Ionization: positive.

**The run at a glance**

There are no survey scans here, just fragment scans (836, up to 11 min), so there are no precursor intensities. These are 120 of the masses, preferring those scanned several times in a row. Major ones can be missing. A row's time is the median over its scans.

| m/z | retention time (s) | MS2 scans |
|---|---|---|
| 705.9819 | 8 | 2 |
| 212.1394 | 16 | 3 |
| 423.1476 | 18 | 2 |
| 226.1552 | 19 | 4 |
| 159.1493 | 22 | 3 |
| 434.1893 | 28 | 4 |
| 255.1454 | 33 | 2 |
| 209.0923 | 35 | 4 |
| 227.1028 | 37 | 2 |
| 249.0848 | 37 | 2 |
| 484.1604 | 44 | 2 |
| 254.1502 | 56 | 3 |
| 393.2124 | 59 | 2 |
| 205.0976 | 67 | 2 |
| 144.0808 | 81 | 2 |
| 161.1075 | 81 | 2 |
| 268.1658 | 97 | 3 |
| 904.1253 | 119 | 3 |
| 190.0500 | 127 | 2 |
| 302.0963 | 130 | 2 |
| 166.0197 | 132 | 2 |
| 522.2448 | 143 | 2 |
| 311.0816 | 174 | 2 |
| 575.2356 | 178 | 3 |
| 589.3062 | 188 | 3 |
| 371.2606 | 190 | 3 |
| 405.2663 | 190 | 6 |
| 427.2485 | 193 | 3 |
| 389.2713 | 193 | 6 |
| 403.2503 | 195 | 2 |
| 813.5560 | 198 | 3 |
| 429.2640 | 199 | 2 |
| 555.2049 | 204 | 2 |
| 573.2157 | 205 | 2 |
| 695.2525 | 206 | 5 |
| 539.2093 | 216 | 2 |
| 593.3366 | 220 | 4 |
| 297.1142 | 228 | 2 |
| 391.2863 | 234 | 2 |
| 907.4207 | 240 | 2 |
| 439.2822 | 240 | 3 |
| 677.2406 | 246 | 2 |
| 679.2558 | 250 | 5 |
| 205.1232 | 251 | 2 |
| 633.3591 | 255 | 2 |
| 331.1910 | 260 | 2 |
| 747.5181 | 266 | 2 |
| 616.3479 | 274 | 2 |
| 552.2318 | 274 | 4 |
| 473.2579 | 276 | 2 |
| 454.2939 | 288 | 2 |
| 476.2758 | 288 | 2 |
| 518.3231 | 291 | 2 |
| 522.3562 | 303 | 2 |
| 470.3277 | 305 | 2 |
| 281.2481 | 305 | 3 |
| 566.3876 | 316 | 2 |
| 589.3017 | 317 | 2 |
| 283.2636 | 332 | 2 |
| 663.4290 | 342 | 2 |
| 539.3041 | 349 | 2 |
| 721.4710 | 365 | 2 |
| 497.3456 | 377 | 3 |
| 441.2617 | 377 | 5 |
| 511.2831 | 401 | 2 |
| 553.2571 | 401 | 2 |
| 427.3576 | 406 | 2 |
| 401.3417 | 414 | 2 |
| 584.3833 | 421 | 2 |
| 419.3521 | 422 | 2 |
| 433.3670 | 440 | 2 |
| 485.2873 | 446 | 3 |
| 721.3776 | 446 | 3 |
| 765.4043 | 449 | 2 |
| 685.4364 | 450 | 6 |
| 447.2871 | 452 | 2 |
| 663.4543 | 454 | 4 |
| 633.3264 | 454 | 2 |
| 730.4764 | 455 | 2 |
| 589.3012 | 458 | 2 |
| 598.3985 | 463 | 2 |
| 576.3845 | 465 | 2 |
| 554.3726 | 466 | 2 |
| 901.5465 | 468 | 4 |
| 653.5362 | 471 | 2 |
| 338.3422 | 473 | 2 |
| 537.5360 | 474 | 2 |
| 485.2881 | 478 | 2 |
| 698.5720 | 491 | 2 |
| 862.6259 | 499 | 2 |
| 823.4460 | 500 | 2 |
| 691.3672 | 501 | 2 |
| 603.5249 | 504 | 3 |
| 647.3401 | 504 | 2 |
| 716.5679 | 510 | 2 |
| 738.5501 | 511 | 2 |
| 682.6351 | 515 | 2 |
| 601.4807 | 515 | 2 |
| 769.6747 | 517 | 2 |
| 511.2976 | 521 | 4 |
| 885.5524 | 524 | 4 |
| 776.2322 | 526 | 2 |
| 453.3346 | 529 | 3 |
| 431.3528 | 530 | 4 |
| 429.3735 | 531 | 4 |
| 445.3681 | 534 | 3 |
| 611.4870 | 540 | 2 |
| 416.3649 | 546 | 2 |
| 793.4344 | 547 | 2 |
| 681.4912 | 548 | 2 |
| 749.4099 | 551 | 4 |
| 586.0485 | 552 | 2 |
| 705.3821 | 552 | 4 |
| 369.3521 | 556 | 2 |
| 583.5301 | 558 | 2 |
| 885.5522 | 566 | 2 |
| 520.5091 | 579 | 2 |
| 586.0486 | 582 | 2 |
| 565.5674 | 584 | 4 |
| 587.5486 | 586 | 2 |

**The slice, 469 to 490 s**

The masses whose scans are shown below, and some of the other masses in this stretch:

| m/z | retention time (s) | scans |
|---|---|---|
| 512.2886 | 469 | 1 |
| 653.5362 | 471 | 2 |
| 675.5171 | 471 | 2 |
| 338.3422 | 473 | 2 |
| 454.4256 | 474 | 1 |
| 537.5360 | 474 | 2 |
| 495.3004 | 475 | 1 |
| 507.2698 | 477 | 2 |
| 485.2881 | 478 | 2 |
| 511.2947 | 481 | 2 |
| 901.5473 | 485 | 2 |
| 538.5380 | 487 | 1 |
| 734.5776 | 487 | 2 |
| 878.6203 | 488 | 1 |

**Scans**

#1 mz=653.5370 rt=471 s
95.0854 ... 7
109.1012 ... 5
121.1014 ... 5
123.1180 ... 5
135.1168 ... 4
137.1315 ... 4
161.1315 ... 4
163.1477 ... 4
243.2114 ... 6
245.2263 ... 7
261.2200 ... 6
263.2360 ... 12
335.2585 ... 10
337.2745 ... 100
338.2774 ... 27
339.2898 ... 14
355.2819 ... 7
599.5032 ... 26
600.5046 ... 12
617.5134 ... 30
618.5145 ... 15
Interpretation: Best ion formula, uncertain: C39H73O7+.
Fragment ions:
- 95.0854: C7H11+
- 109.1012: C8H13+
- 121.1014: C9H13+
- 123.1180: C9H15+
- 135.1168: C10H15+
- 163.1477: C12H19+
- 243.2114: C18H27+
- 245.2263: C18H29+
- 263.2360: C18H31O+
- 335.2585: C21H35O3+
- 337.2745: C21H37O3+
- 339.2898: C21H39O3+
- 599.5032: C39H67O4+
- 617.5134: C39H69O5+

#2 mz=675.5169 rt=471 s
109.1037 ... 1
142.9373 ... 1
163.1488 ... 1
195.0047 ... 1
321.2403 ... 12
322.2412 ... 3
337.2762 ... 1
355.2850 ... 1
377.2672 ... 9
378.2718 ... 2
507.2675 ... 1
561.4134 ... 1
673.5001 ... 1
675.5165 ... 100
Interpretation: Best ion formula, uncertain: C39H72NaO7+.
Fragment ions:
- 163.1488: C12H19+
- 321.2403: C18H34NaO3+
- 337.2762: C21H37O3+
- 355.2850: C21H39O4+
- 561.4134: C32H58NaO6+
- 675.5165: precursor

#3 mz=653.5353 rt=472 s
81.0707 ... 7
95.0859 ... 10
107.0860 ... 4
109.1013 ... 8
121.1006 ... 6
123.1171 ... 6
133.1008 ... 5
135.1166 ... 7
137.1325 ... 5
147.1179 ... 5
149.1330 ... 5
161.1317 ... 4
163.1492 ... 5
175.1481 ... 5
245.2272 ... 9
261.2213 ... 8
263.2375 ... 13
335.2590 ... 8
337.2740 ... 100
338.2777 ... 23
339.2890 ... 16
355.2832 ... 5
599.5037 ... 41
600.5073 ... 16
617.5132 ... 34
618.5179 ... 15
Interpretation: Best ion formula, uncertain: C39H73O7+.
Fragment ions:
- 81.0707: C6H9+
- 95.0859: C7H11+
- 107.0860: C8H11+
- 109.1013: C8H13+
- 121.1006: C9H13+
- 123.1171: C9H15+
- 133.1008: C10H13+
- 135.1166: C10H15+
- 137.1325: C10H17+
- 147.1179: C11H15+
- 149.1330: C11H17+
- 163.1492: C12H19+
- 175.1481: C13H19+
- 245.2272: C18H29+
- 261.2213: C18H29O+
- 263.2375: C18H31O+
- 335.2590: C21H35O3+
- 337.2740: C21H37O3+
- 339.2890: C21H39O3+
- 355.2832: C21H39O4+
- 599.5037: C39H67O4+
- 617.5132: C39H69O5+

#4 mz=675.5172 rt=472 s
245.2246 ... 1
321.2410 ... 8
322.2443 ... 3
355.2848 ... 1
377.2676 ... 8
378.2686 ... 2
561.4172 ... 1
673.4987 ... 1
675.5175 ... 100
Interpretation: Best ion formula, uncertain: C39H72NaO7+.
Fragment ions:
- 561.4172: C32H58NaO6+
- 675.5175: precursor

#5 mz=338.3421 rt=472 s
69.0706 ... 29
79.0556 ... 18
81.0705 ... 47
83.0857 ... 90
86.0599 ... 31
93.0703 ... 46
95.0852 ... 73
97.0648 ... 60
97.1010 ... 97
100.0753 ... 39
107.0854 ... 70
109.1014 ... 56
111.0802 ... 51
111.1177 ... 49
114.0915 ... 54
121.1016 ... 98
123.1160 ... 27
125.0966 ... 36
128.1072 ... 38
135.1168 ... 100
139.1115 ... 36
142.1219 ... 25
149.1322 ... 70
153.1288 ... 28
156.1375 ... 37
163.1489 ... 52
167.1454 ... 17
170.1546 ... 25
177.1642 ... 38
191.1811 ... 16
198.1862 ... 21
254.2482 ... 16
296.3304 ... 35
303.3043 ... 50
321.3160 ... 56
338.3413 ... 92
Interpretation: Likely formula C22H43NO ([M+H]+, ion C22H44NO+).
Fragment ions:
- 69.0706: C5H9+
- 81.0705: C6H9+
- 83.0857: C6H11+
- 86.0599: C4H8NO+
- 93.0703: C7H9+
- 95.0852: C7H11+
- 97.0648: C6H9O+
- 97.1010: C7H13+
- 100.0753: C5H10NO+
- 107.0854: C8H11+
- 109.1014: C8H13+
- 111.0802: C7H11O+
- 111.1177: C8H15+
- 114.0915: C6H12NO+
- 121.1016: C9H13+
- 123.1160: C9H15+
- 125.0966: C8H13O+
- 128.1072: C7H14NO+
- 135.1168: C10H15+
- 139.1115: C9H15O+
- 142.1219: C8H16NO+
- 149.1322: C11H17+
- 156.1375: C9H18NO+
- 163.1489: C12H19+
- 170.1546: C10H20NO+
- 177.1642: C13H21+
- 198.1862: C12H24NO+
- 254.2482: C16H32NO+
- 296.3304: C20H42N+
- 303.3043: C22H39+
- 321.3160: C22H41O+
- 338.3413: precursor

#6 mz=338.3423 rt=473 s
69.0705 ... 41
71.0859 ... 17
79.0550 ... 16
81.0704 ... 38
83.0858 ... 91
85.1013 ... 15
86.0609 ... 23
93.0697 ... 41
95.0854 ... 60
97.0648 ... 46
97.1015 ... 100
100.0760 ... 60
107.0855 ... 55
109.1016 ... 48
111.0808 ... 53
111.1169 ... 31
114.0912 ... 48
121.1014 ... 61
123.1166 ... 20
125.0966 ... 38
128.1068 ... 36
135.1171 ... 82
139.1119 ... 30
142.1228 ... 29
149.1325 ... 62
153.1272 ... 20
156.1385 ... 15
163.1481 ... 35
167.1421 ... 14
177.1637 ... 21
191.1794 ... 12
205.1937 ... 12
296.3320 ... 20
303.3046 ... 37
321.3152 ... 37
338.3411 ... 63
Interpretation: Likely formula C22H43NO ([M+H]+, ion C22H44NO+).
Fragment ions:
- 69.0705: C5H9+
- 71.0859: C5H11+
- 79.0550: C6H7+
- 81.0704: C6H9+
- 83.0858: C6H11+
- 85.1013: C6H13+
- 86.0609: C4H8NO+
- 93.0697: C7H9+
- 95.0854: C7H11+
- 97.0648: C6H9O+
- 97.1015: C7H13+
- 100.0760: C5H10NO+
- 107.0855: C8H11+
- 109.1016: C8H13+
- 111.0808: C7H11O+
- 111.1169: C8H15+
- 114.0912: C6H12NO+
- 121.1014: C9H13+
- 123.1166: C9H15+
- 125.0966: C8H13O+
- 128.1068: C7H14NO+
- 135.1171: C10H15+
- 139.1119: C9H15O+
- 142.1228: C8H16NO+
- 149.1325: C11H17+
- 153.1272: C10H17O+
- 156.1385: C9H18NO+
- 163.1481: C12H19+
- 177.1637: C13H21+
- 296.3320: C20H42N+
- 303.3046: C22H39+
- 321.3152: C22H41O+
- 338.3411: precursor

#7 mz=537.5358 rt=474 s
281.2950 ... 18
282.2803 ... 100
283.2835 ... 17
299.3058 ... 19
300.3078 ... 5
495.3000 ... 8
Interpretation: [M+H]+ of C34H68N2O2; a weak lead is N-[2-(hexadecanoylamino)ethyl]hexadecanamide, CCCCCCCCCCCCCCCC(=O)NCCNC(=O)CCCCCCCCCCCCCCC or something close to it.
Fragment ions:
- 281.2950: C18H37N2+
- 282.2803: C18H36NO+
- 299.3058: C18H39N2O+

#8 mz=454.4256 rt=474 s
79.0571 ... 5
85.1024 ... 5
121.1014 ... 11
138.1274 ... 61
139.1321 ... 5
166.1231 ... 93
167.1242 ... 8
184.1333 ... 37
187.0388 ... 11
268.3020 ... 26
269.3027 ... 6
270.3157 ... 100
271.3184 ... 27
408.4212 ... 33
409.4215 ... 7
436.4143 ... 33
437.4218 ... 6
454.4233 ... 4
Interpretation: [M+H]+ of C28H55NO3; a weak lead is 10-(octadecylamino)-10-oxodecanoic acid, CCCCCCCCCCCCCCCCCCNC(=O)CCCCCCCCC(=O)O or something close to it.
Fragment ions:
- 85.1024: C6H13+
- 121.1014: C9H13+
- 138.1274: C9H16N+
- 166.1231: C10H16NO+
- 184.1333: C10H18NO2+
- 268.3020: C18H38N+
- 270.3157: C18H40N+
- 408.4212: C27H54NO+
- 436.4143: C28H54NO2+
- 454.4233: precursor

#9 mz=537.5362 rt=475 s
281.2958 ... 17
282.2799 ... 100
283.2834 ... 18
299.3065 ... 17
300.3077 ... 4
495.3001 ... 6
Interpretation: [M+H]+ of C34H68N2O2; a weak lead is N-[2-(hexadecanoylamino)ethyl]hexadecanamide, CCCCCCCCCCCCCCCC(=O)NCCNC(=O)CCCCCCCCCCCCCCC or something close to it.
Fragment ions:
- 281.2958: C18H37N2+
- 282.2799: C18H36NO+
- 299.3065: C18H39N2O+

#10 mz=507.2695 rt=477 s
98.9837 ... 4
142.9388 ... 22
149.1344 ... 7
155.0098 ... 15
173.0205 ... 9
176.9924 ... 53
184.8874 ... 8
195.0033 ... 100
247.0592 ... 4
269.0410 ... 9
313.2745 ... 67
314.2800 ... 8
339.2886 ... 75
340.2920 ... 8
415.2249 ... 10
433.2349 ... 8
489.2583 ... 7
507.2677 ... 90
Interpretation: Tentatively the lipid LPG 16:0 (C22H45O9P, [M+Na]+). Another ion of the same compound would help confirm this.
Fragment ions:
- 176.9924: C3H7NaO5P+
- 195.0033: C3H9NaO6P+
- 313.2745: C19H37O3+
- 489.2583: C22H43NaO8P+
- 507.2677: precursor

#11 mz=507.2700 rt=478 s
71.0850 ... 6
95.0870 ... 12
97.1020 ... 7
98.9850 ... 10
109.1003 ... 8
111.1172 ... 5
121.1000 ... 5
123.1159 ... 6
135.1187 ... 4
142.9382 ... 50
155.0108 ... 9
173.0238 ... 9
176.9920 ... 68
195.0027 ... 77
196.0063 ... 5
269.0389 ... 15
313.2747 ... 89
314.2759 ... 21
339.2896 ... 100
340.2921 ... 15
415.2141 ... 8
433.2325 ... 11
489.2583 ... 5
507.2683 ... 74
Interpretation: Best ion formula, uncertain: C22H45NaO9P+. Likely class: Glycerophospholipids.
Fragment ions:
- 71.0850: C5H11+
- 97.1020: C7H13+
- 111.1172: C8H15+
- 176.9920: C3H7NaO5P+
- 195.0027: C3H9NaO6P+
- 313.2747: C19H37O3+
- 433.2325: C19H39NaO7P+
- 489.2583: C22H43NaO8P+
- 507.2683: precursor

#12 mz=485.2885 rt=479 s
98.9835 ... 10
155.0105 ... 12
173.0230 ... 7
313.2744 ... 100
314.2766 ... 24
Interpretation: Comes out with scan 10, and the two masses fit one molecule, C22H45O9P, as [M+Na]+ there and [M+H]+ here. LPG 16:0, C22H45O9P, [M+H]+ (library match). The spectrum gives chain length, not branching or attachment site.
Fragment ions:
- 155.0105: C3H8O5P+
- 313.2744: C19H37O3+

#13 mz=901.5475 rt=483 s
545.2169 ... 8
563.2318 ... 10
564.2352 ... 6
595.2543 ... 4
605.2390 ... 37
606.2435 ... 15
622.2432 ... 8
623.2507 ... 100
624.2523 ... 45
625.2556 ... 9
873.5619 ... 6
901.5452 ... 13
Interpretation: [M+H]+ of C55H72N4O7; a weak lead is C=CC1=C(C)C2=NC1=CC1=NC(=C(CC)C1=CO)C=c1[nH]c3c(c1C)C(=O)C(O)(C(=O)OC)C=3C1=NC(=C2)C(C)C1CCC(=O)OCC=C(C)CCCC(C)CCCC(C)CCCC(C)C or something close to it.
Fragment ions:
- 563.2318: C33H31N4O5+
- 595.2543: C34H35N4O6+
- 605.2390: C35H33N4O6+
- 623.2507: C35H35N4O7+
- 901.5452: precursor

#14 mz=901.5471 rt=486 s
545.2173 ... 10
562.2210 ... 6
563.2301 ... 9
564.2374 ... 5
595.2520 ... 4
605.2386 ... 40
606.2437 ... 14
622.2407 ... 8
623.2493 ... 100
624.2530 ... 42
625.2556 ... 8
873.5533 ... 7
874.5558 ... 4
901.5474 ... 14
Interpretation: [M+H]+ of C55H72N4O7; a weak lead is C=CC1=C(C)C2=NC1=CC1=NC(=C(CC)C1=CO)C=c1[nH]c3c(c1C)C(=O)C(O)(C(=O)OC)C=3C1=NC(=C2)C(C)C1CCC(=O)OCC=C(C)CCCC(C)CCCC(C)CCCC(C)C or something close to it.
Fragment ions:
- 545.2173: C33H29N4O4+
- 562.2210: C35H32NO6+
- 563.2301: C33H31N4O5+
- 564.2374: C35H34NO6+
- 605.2386: C35H33N4O6+
- 623.2493: C35H35N4O7+
- 873.5533: C54H73N4O6+
- 901.5474: precursor

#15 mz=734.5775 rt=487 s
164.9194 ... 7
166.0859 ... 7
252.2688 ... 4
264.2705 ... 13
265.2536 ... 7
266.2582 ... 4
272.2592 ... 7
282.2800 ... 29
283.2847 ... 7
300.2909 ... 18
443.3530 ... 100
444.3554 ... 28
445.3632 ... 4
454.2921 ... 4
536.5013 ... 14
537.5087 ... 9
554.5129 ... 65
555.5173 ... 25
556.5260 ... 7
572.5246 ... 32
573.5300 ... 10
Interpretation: Ion formula C40H80NO10+; adduct and structure open.
Fragment ions:
- 166.0859: C9H12NO2+
- 252.2688: C17H34N+
- 264.2705: C18H34N+
- 265.2536: C18H33O+
- 272.2592: C16H34NO2+
- 282.2800: C18H36NO+
- 300.2909: C18H38NO2+
- 536.5013: C34H66NO3+
- 554.5129: C34H68NO4+
- 572.5246: C34H70NO5+

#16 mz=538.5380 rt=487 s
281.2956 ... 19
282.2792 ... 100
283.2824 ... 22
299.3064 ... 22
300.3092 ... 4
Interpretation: Best ion formula, uncertain: C34H69N2O2+. The selected precursor is its M+1 isotope peak.

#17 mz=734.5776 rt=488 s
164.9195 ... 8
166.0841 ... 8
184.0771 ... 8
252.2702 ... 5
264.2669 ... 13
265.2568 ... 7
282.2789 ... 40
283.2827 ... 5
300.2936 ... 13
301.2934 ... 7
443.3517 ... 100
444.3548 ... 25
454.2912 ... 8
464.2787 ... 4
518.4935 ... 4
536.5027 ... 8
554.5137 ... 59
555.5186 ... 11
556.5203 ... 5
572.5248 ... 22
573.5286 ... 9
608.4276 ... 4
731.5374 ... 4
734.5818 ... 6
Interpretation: Ion formula C40H80NO10+; adduct and structure open.

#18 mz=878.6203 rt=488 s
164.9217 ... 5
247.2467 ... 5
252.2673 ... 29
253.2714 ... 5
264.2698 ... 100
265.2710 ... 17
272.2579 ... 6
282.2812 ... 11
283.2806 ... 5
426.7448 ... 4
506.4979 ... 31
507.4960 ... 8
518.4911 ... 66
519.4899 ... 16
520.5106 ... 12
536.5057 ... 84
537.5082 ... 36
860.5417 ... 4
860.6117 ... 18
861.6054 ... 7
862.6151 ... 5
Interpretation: Tentatively the lipid Hex2Cer 34:1;O3 (C46H87NO14, [M+H]+).
Fragment ions:
- 264.2698: C18H34N+
- 272.2579: C16H34NO2+
- 282.2812: C18H36NO+
- 518.4911: C34H64NO2+
- 520.5106: C34H66NO2+
- 536.5057: C34H66NO3+
- 860.6117: C46H86NO13+

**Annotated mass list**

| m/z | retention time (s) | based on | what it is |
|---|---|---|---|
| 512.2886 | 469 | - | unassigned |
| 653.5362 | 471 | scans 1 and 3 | tentatively C39H73O7+ |
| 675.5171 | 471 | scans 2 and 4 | tentatively C39H72NaO7+ |
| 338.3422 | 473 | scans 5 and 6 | probably C22H43NO [M+H]+ |
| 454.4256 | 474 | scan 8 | tentatively 10-(octadecylamino)-10-oxodecanoic acid or an isomer, C28H55NO3 [M+H]+, usually a lab contaminant |
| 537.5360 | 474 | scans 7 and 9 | tentatively N-[2-(hexadecanoylamino)ethyl]hexadecanamide or an isomer, C34H68N2O2 [M+H]+, usually a lab contaminant |
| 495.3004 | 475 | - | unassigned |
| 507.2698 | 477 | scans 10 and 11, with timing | probably [M+Na]+ of the molecule that gives 485.2881 (putatively LPG 16:0) |
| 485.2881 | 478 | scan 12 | putatively LPG 16:0, C22H45O9P [M+H]+ |
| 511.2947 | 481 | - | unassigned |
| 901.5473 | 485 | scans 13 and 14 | tentatively C=CC1=C(C)C2=NC1=CC1=NC(=C(CC)C1=CO)C=c1[nH]c3c(c1C)C(=O)C(O)(C(=O)OC)C=3C1=NC(=C2)C(C)C1CCC(=O)OCC=C(C)CCCC(C)CCCC(C)CCCC(C)C or an isomer, C55H72N4O7 [M+H]+ |
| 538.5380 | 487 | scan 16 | perhaps an isotope peak of C34H69N2O2+ |
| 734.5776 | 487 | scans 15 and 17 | C40H80NO10+ |
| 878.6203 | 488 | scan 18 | tentatively Hex2Cer 34:1;O3, C46H87NO14 [M+H]+ |

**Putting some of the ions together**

- At 478 s, 2 masses probably come from one molecule, putatively LPG 16:0 (C22H45O9P): 485.2881 [M+H]+ and 507.2698 [M+Na]+.